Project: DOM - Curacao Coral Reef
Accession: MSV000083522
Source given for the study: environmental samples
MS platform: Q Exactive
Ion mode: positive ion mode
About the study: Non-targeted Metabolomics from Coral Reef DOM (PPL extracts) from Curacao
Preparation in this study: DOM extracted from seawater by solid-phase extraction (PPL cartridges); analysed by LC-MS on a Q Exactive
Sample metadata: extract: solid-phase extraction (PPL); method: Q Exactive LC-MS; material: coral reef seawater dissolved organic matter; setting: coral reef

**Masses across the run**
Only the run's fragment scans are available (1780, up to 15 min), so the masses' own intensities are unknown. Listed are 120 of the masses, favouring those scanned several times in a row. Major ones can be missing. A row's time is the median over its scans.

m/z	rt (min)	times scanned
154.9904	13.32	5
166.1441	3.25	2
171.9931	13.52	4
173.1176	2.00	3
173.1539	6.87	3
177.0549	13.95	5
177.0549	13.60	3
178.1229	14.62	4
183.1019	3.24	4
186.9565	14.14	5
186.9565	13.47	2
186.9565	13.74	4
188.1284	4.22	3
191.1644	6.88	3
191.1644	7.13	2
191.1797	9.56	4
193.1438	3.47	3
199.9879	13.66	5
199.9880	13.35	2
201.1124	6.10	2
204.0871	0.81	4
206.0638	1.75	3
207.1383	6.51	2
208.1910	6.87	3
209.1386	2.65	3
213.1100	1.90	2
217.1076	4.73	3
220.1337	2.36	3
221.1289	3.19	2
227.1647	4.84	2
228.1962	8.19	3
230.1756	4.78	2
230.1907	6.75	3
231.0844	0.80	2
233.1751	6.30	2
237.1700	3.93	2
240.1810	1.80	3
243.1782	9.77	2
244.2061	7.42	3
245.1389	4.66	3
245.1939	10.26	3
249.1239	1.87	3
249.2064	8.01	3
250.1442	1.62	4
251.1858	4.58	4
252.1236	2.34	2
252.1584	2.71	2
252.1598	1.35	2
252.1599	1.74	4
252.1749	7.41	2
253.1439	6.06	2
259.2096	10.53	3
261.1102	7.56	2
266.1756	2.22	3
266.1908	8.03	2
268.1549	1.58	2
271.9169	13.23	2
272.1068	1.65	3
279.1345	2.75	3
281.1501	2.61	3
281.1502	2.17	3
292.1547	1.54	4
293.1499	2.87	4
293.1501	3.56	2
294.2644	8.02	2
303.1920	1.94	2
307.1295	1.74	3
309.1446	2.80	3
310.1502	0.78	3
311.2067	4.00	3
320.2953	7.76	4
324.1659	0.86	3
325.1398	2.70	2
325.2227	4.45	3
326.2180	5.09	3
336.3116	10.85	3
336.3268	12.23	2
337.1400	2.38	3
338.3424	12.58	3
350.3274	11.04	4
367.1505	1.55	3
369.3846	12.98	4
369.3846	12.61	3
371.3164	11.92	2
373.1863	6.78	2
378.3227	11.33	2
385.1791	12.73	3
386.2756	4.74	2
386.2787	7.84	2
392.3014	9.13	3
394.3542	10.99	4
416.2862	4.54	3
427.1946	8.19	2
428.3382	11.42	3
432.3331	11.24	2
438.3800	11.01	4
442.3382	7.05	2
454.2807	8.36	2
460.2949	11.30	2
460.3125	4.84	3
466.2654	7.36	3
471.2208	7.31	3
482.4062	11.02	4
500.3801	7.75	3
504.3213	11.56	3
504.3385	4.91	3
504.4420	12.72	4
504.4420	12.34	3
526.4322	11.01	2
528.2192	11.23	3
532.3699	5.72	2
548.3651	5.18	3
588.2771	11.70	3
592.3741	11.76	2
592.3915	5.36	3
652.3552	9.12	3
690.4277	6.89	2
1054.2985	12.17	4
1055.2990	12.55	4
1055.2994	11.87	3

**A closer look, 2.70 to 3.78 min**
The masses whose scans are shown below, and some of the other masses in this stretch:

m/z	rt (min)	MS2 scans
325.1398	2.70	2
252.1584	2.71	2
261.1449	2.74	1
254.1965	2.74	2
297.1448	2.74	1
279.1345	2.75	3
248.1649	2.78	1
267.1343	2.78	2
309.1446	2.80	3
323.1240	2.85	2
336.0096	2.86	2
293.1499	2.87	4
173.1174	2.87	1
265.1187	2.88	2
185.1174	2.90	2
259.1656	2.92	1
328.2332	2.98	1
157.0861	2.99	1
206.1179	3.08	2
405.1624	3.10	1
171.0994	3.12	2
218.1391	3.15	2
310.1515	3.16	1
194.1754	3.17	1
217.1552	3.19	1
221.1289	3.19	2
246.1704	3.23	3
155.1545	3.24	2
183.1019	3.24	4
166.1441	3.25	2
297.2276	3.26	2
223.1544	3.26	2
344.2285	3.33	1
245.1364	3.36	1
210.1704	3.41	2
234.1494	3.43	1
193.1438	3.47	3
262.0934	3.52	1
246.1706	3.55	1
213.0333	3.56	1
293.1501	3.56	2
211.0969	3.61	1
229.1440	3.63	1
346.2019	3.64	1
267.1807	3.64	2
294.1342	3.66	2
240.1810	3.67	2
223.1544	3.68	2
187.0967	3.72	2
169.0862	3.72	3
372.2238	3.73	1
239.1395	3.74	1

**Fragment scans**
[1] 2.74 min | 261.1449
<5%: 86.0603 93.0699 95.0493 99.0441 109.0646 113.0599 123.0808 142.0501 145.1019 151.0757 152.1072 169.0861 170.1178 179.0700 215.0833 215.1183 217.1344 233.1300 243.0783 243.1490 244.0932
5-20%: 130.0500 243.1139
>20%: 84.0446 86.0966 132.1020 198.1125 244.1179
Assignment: C11H20N2O5, seen as [M+H]+. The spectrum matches gamma-Glutamylleucine, CC(C)CC(NC(=O)CCC(N)C(=O)O)C(=O)O (MSI level 2). A positional isomer or stereoisomer could give the same spectrum.
Annotated peaks:
244.1179 = C11H18NO5+
198.1125 = C10H16NO3+
170.1178 = C9H16NO2+
169.0861 = C9H13O3+
152.1072 = C9H14NO+
142.0501 = C6H8NO3+
132.1020 = C6H14NO2+
130.0500 = C5H8NO3+
86.0966 = C5H12N+
86.0603 = C4H8NO+
84.0446 = C4H6NO+

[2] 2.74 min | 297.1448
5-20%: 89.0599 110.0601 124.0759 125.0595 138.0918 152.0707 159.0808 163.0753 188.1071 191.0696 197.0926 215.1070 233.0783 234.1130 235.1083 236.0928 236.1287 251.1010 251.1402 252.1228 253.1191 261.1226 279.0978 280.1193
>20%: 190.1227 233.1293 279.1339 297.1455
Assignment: Ion formula C14H21N2O5+; adduct and structure open. Estimated probability 0.97.
Annotated peaks:
297.1455 = C14H21N2O5+ precursor
279.1339 = C14H19N2O4+
253.1191 = C12H17N2O4+
252.1228 = C13H18NO4+
251.1402 = C13H19N2O3+
236.1287 = C13H18NO3+
236.0928 = C12H14NO4+
235.1083 = C12H15N2O3+
234.1130 = C13H16NO3+
233.1293 = C13H17N2O2+
197.0926 = C9H13N2O3+
191.0696 = C11H11O3+
190.1227 = C12H16NO+
188.1071 = C12H14NO+
163.0753 = C10H11O2+
159.0808 = C11H11O+
152.0707 = C8H10NO2+
138.0918 = C8H12NO+
125.0595 = C7H9O2+
124.0759 = C7H10NO+
110.0601 = C6H8NO+
89.0599 = C4H9O2+

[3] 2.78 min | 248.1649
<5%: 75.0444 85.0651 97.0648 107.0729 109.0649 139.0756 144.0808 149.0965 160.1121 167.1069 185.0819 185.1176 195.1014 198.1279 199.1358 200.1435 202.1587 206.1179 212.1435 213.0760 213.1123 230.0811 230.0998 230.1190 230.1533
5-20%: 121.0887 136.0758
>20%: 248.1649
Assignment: C15H22NO2+; most likely C15H21NO2 as [M+H]+. No structure assigned. Estimated probability 0.72.
Annotated peaks:
248.1649 = C15H22NO2+ precursor
230.1533 = C15H20NO+
212.1435 = C15H18N+
206.1179 = C12H16NO2+
202.1587 = C14H20N+
200.1435 = C14H18N+
198.1279 = C14H16N+
167.1069 = C10H15O2+
160.1121 = C11H14N+
149.0965 = C10H13O+
144.0808 = C10H10N+
139.0756 = C8H11O2+
136.0758 = C8H10NO+
121.0887 = C8H11N+•
109.0649 = C7H9O+
97.0648 = C6H9O+
85.0651 = C5H9O+
75.0444 = C3H7O2+

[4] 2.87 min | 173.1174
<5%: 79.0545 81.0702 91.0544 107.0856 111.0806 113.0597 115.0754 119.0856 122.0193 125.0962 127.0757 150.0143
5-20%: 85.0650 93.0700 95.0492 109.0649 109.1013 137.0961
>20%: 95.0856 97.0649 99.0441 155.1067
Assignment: C9H17O3+; most likely C9H16O3 as [M+H]+. No structure assigned. Estimated probability 0.97.
Annotated peaks:
155.1067 = C9H15O2+
137.0961 = C9H13O+
119.0856 = C9H11+
109.1013 = C8H13+
109.0649 = C7H9O+
107.0856 = C8H11+
99.0441 = C5H7O2+
97.0649 = C6H9O+
95.0856 = C7H11+
95.0492 = C6H7O+
93.0700 = C7H9+
85.0650 = C5H9O+
79.0545 = C6H7+

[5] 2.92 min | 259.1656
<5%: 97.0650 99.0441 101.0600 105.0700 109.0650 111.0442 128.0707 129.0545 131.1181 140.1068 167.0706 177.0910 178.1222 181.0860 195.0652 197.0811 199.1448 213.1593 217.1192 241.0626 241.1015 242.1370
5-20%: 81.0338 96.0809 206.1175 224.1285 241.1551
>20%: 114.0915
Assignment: C12H23N2O4+; most likely C12H22N2O4 as [M+H]+. No structure assigned. Estimated probability 0.98.
Possible structures for C12H22N2O4 [M+H]+ (probability):
NC(=O)CCCCCNC(=O)CCCCC(=O)O (in silico) (15%)
none of these (85%)
Annotated peaks:
241.1551 = C12H21N2O3+
224.1285 = C12H18NO3+
206.1175 = C12H16NO2+
114.0915 = C6H12NO+
99.0441 = C5H7O2+
96.0809 = C6H10N+
81.0338 = C5H5O+

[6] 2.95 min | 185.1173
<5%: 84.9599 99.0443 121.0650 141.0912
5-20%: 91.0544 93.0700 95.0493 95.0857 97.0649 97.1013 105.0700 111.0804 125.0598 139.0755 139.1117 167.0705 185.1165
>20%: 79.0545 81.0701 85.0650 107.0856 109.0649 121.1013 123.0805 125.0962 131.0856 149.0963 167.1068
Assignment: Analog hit: 3-hydroxy-4-decenoic acid | CCCCCC=CC(O)CC(=O)O | [M+H-H2O]+ | delta +15.9949 | +O. That gives C10H17O3+. The formula is firmer than the structure.
Annotated peaks:
185.1165 = C10H17O3+ precursor
167.1068 = C10H15O2+
149.0963 = C10H13O+
141.0912 = C8H13O2+
139.1117 = C9H15O+
139.0755 = C8H11O2+
131.0856 = C10H11+
125.0962 = C8H13O+
125.0598 = C7H9O2+
123.0805 = C8H11O+
121.0650 = C8H9O+
111.0804 = C7H11O+
109.0649 = C7H9O+
107.0856 = C8H11+
105.0700 = C8H9+
99.0443 = C5H7O2+
97.0649 = C6H9O+
95.0857 = C7H11+
95.0493 = C6H7O+
93.0700 = C7H9+
91.0544 = C7H7+
85.0650 = C5H9O+
81.0701 = C6H9+
79.0545 = C6H7+

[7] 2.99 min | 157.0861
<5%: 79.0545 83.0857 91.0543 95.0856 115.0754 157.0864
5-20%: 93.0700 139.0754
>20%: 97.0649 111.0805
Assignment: Ion formula C8H13O3+; adduct and structure open. Estimated probability 1.00.
Annotated peaks:
157.0864 = C8H13O3+ precursor
139.0754 = C8H11O2+
111.0805 = C7H11O+
97.0649 = C6H9O+
95.0856 = C7H11+
93.0700 = C7H9+

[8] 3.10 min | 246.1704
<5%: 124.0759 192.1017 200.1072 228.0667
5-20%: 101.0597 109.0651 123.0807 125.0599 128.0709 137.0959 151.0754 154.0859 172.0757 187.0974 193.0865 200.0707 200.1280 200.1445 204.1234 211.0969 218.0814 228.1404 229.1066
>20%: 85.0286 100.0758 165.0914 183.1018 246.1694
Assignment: Ion formula C12H24NO4+; adduct and structure open. Estimated probability 1.00.
Annotated peaks:
246.1694 = C12H24NO4+ precursor
204.1234 = C9H18NO4+
200.1280 = C10H18NO3+
187.0974 = C9H15O4+
183.1018 = C10H15O3+
165.0914 = C10H13O2+
151.0754 = C9H11O2+
137.0959 = C9H13O+
125.0599 = C7H9O2+
123.0807 = C8H11O+
109.0651 = C7H9O+
101.0597 = C5H9O2+
85.0286 = C4H5O2+

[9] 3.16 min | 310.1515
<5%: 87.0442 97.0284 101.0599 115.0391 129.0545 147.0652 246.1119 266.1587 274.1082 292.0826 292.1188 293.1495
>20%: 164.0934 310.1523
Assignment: Ion formula C13H20N5O4+; adduct and structure open. Estimated probability 0.99.
Annotated peaks:
310.1523 = C13H20N5O4+ precursor
164.0934 = C7H10N5+
101.0599 = C5H9O2+

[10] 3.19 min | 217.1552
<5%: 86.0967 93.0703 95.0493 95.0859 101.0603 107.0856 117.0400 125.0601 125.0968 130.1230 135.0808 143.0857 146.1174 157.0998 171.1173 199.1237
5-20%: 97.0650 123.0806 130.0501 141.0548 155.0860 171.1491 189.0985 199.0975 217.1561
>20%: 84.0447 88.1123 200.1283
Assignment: C10H21N2O3+; most likely C10H20N2O3 as [M+H]+. No structure assigned. Estimated probability 0.94.
Possible structures for C10H20N2O3 [M+H]+ (probability):
2-amino-5-oxo-5-(pentylamino)pentanoic acid, CCCCCNC(=O)CCC(N)C(=O)O (17%)
CC(C)CCNC(=O)CCC(N)C(=O)O (in silico) (8%)
2-amino-5-(2-methylbutylamino)-5-oxopentanoic acid, CCC(C)CNC(=O)CCC(N)C(=O)O (in silico) (5%)
none of these (70%)
Annotated peaks:
217.1561 = C10H21N2O3+ precursor
200.1283 = C10H18NO3+
171.1491 = C9H19N2O+
146.1174 = C7H16NO2+
135.0808 = C9H11O+
130.0501 = C5H8NO3+
125.0601 = C7H9O2+
123.0806 = C8H11O+
97.0650 = C6H9O+
95.0859 = C7H11+
95.0493 = C6H7O+
88.1123 = C5H14N+
84.0447 = C4H6NO+

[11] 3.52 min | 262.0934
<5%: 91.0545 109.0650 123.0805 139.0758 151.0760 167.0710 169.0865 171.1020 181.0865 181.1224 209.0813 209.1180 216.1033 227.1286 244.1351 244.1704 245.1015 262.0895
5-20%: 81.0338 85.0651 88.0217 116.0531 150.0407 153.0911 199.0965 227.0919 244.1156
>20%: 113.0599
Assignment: Fragments with one fitting formula: 113.0599 C6H9O2+, 85.0651 C5H9O+, 81.0338 C5H5O+. Formula candidates: C11H20NO2S2+, score 0.24.

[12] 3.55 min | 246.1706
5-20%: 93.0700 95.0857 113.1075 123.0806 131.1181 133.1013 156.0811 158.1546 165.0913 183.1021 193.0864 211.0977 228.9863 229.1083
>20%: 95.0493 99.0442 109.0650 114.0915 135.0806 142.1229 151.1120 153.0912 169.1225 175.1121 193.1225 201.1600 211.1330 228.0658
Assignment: Ion formula C12H24NO4+; adduct and structure open. Estimated probability 1.00.
Annotated peaks:
211.1330 = C12H19O3+
193.1225 = C12H17O2+
183.1021 = C10H15O3+
175.1121 = C12H15O+
169.1225 = C10H17O2+
165.0913 = C10H13O2+
158.1546 = C9H20NO+
153.0912 = C9H13O2+
151.1120 = C10H15O+
135.0806 = C9H11O+
133.1013 = C10H13+
123.0806 = C8H11O+
109.0650 = C7H9O+
99.0442 = C5H7O2+
95.0857 = C7H11+
95.0493 = C6H7O+
93.0700 = C7H9+

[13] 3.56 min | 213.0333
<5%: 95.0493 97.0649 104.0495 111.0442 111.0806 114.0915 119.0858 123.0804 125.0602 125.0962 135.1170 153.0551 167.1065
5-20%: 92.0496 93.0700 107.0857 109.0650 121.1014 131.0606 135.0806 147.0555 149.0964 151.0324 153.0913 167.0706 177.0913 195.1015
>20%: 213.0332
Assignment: C8H9N2O3S+; most likely C8H8N2O3S as [M+H]+. No structure assigned.

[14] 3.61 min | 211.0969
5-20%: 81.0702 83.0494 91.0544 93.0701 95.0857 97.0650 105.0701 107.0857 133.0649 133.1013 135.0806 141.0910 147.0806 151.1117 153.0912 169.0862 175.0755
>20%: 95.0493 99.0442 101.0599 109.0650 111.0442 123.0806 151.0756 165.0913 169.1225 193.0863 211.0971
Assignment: Ion formula C11H15O4+; adduct and structure open. Estimated probability 0.99.
Annotated peaks:
211.0971 = C11H15O4+ precursor
193.0863 = C11H13O3+
175.0755 = C11H11O2+
169.0862 = C9H13O3+
165.0913 = C10H13O2+
153.0912 = C9H13O2+
151.0756 = C9H11O2+
147.0806 = C10H11O+
141.0910 = C8H13O2+
135.0806 = C9H11O+
133.1013 = C10H13+
133.0649 = C9H9O+
123.0806 = C8H11O+
111.0442 = C6H7O2+
109.0650 = C7H9O+
107.0857 = C8H11+
105.0701 = C8H9+
101.0599 = C5H9O2+
99.0442 = C5H7O2+
97.0650 = C6H9O+
95.0857 = C7H11+
95.0493 = C6H7O+
93.0701 = C7H9+
91.0544 = C7H7+
83.0494 = C5H7O+
81.0702 = C6H9+

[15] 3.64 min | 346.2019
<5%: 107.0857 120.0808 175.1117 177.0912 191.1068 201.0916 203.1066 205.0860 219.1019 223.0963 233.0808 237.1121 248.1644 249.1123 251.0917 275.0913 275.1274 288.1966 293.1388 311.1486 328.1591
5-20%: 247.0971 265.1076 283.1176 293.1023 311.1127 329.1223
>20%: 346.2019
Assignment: Tentative composition C20H28NO4+. This ion alone may not settle the call. Estimated probability 0.65.
Annotated peaks:
346.2019 = C20H28NO4+ precursor
288.1966 = C18H26NO2+
275.1274 = C16H19O4+
249.1123 = C14H17O4+
248.1644 = C15H22NO2+
247.0971 = C14H15O4+
237.1121 = C13H17O4+
233.0808 = C13H13O4+
223.0963 = C12H15O4+
219.1019 = C13H15O3+
205.0860 = C12H13O3+
203.1066 = C13H15O2+
201.0916 = C13H13O2+
191.1068 = C12H15O2+
177.0912 = C11H13O2+
175.1117 = C12H15O+
120.0808 = C8H10N+
107.0857 = C8H11+

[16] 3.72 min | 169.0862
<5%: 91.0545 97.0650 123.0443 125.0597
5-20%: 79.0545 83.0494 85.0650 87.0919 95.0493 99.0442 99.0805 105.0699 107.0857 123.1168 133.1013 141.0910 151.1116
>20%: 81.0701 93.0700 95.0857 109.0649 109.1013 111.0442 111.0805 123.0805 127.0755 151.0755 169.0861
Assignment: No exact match. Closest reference: 3,4-dihydroxyphenylglycol, OCC(O)c1ccc(O)c(O)c1 ([M+H-H2O]+ 153.0546), shifted by +16.0313 (+CH4). That gives C9H13O3+. The link is tentative.
Annotated peaks:
169.0861 = C9H13O3+ precursor
151.0755 = C9H11O2+
141.0910 = C8H13O2+
127.0755 = C7H11O2+
125.0597 = C7H9O2+
123.0805 = C8H11O+
123.0443 = C7H7O2+
111.0805 = C7H11O+
111.0442 = C6H7O2+
109.0649 = C7H9O+
107.0857 = C8H11+
99.0805 = C6H11O+
97.0650 = C6H9O+
95.0857 = C7H11+
95.0493 = C6H7O+
93.0700 = C7H9+
83.0494 = C5H7O+
81.0701 = C6H9+
79.0545 = C6H7+

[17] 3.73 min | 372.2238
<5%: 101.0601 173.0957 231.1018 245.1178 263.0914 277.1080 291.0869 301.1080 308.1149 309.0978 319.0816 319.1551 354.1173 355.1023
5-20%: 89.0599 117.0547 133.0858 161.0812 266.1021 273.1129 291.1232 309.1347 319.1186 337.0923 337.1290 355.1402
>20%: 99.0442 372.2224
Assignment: C15H34NO9+; most likely C15H30O9 as [M+NH4]+. No structure assigned. Estimated probability 0.97.
Annotated peaks:
372.2224 = C15H34NO9+ precursor
161.0812 = C7H13O4+
133.0858 = C6H13O3+
117.0547 = C5H9O3+
99.0442 = C5H7O2+
89.0599 = C4H9O2+

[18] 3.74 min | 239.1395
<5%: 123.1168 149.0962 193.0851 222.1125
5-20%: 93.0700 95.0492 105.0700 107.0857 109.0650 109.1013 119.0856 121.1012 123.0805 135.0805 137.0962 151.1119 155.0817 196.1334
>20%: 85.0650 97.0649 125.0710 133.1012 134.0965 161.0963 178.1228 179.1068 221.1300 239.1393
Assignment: Ion formula C12H19N2O3+; adduct and structure open. Estimated probability 0.99.
Annotated peaks:
239.1393 = C12H19N2O3+ precursor
222.1125 = C12H16NO3+
196.1334 = C11H18NO2+
179.1068 = C11H15O2+
178.1228 = C11H16NO+
161.0963 = C11H13O+
155.0817 = C7H11N2O2+
151.1119 = C10H15O+
149.0962 = C10H13O+
137.0962 = C9H13O+
135.0805 = C9H11O+
134.0965 = C9H12N+
133.1012 = C10H13+
125.0710 = C6H9N2O+
123.1168 = C9H15+
123.0805 = C8H11O+
121.1012 = C9H13+
119.0856 = C9H11+
109.1013 = C8H13+
109.0650 = C7H9O+
107.0857 = C8H11+
105.0700 = C8H9+
97.0649 = C6H9O+
95.0492 = C6H7O+
93.0700 = C7H9+
85.0650 = C5H9O+

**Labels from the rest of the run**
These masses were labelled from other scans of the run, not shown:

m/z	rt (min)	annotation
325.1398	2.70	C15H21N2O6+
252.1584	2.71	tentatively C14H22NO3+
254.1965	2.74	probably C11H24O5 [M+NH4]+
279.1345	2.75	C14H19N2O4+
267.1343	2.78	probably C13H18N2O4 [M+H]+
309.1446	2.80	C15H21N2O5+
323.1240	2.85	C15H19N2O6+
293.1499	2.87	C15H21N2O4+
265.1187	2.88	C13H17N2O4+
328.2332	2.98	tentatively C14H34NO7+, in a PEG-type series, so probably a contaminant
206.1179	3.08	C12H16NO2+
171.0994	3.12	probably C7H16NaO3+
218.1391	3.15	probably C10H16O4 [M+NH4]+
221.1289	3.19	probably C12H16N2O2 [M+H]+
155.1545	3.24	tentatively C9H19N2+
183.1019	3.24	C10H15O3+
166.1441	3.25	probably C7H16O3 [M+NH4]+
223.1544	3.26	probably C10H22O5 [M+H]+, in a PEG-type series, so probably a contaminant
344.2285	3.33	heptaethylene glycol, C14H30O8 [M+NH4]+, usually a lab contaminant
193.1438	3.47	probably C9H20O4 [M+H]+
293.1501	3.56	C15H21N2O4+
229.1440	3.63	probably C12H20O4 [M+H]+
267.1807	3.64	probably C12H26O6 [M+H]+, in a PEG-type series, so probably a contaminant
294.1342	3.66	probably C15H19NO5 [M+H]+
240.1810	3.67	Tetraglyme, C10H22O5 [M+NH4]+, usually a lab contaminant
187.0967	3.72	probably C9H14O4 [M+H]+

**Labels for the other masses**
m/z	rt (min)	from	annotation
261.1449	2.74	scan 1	putatively gamma-Glutamylleucine or an isomer, C11H20N2O5 [M+H]+
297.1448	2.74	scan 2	C14H21N2O5+
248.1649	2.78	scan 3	probably C15H21NO2 [M+H]+
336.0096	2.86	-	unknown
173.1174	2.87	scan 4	probably C9H16O3 [M+H]+
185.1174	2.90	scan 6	C10H17O3+
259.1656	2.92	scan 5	probably C12H22N2O4 [M+H]+
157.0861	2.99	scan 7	C8H13O3+
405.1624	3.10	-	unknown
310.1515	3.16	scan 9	C13H20N5O4+
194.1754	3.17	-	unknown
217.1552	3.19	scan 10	probably C10H20N2O3 [M+H]+
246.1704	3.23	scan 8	C12H24NO4+
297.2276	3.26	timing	probably [2M+H]+ of the molecule that gives 166.1441 (C7H16O3)
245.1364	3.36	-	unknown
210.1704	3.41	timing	probably [M+NH4]+ of the molecule that gives 193.1438 (C9H20O4)
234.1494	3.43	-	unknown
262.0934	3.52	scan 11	unknown
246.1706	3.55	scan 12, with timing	probably [M+NH4]+ of the molecule that gives 229.1440 (C12H20O4)
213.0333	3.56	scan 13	probably C8H8N2O3S [M+H]+
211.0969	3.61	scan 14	C11H15O4+
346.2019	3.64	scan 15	tentatively C20H28NO4+
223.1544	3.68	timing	probably [M+H]+ of the molecule that gives 240.1810 (Tetraglyme), usually a lab contaminant
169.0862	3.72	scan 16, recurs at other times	C9H13O3+ (perhaps background, or a peak's tail)
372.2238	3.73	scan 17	probably C15H30O9 [M+NH4]+, in a PEG-type series, so probably a contaminant
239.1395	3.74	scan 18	C12H19N2O3+

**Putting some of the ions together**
- At 3.25 min, 2 masses probably come from one molecule, C7H16O3: 166.1441 [M+NH4]+ and 297.2276 [2M+H]+.
- At 3.47 min, 2 masses probably come from one molecule, C9H20O4: 193.1438 [M+H]+ and 210.1704 [M+NH4]+.
- At 3.63 min, 2 masses probably come from one molecule, C12H20O4: 229.1440 [M+H]+ and 246.1706 [M+NH4]+.
- At 3.67 min, 2 masses probably come from one molecule, Tetraglyme (C10H22O5), usually a lab contaminant: 240.1810 [M+NH4]+ and 223.1544 [M+H]+.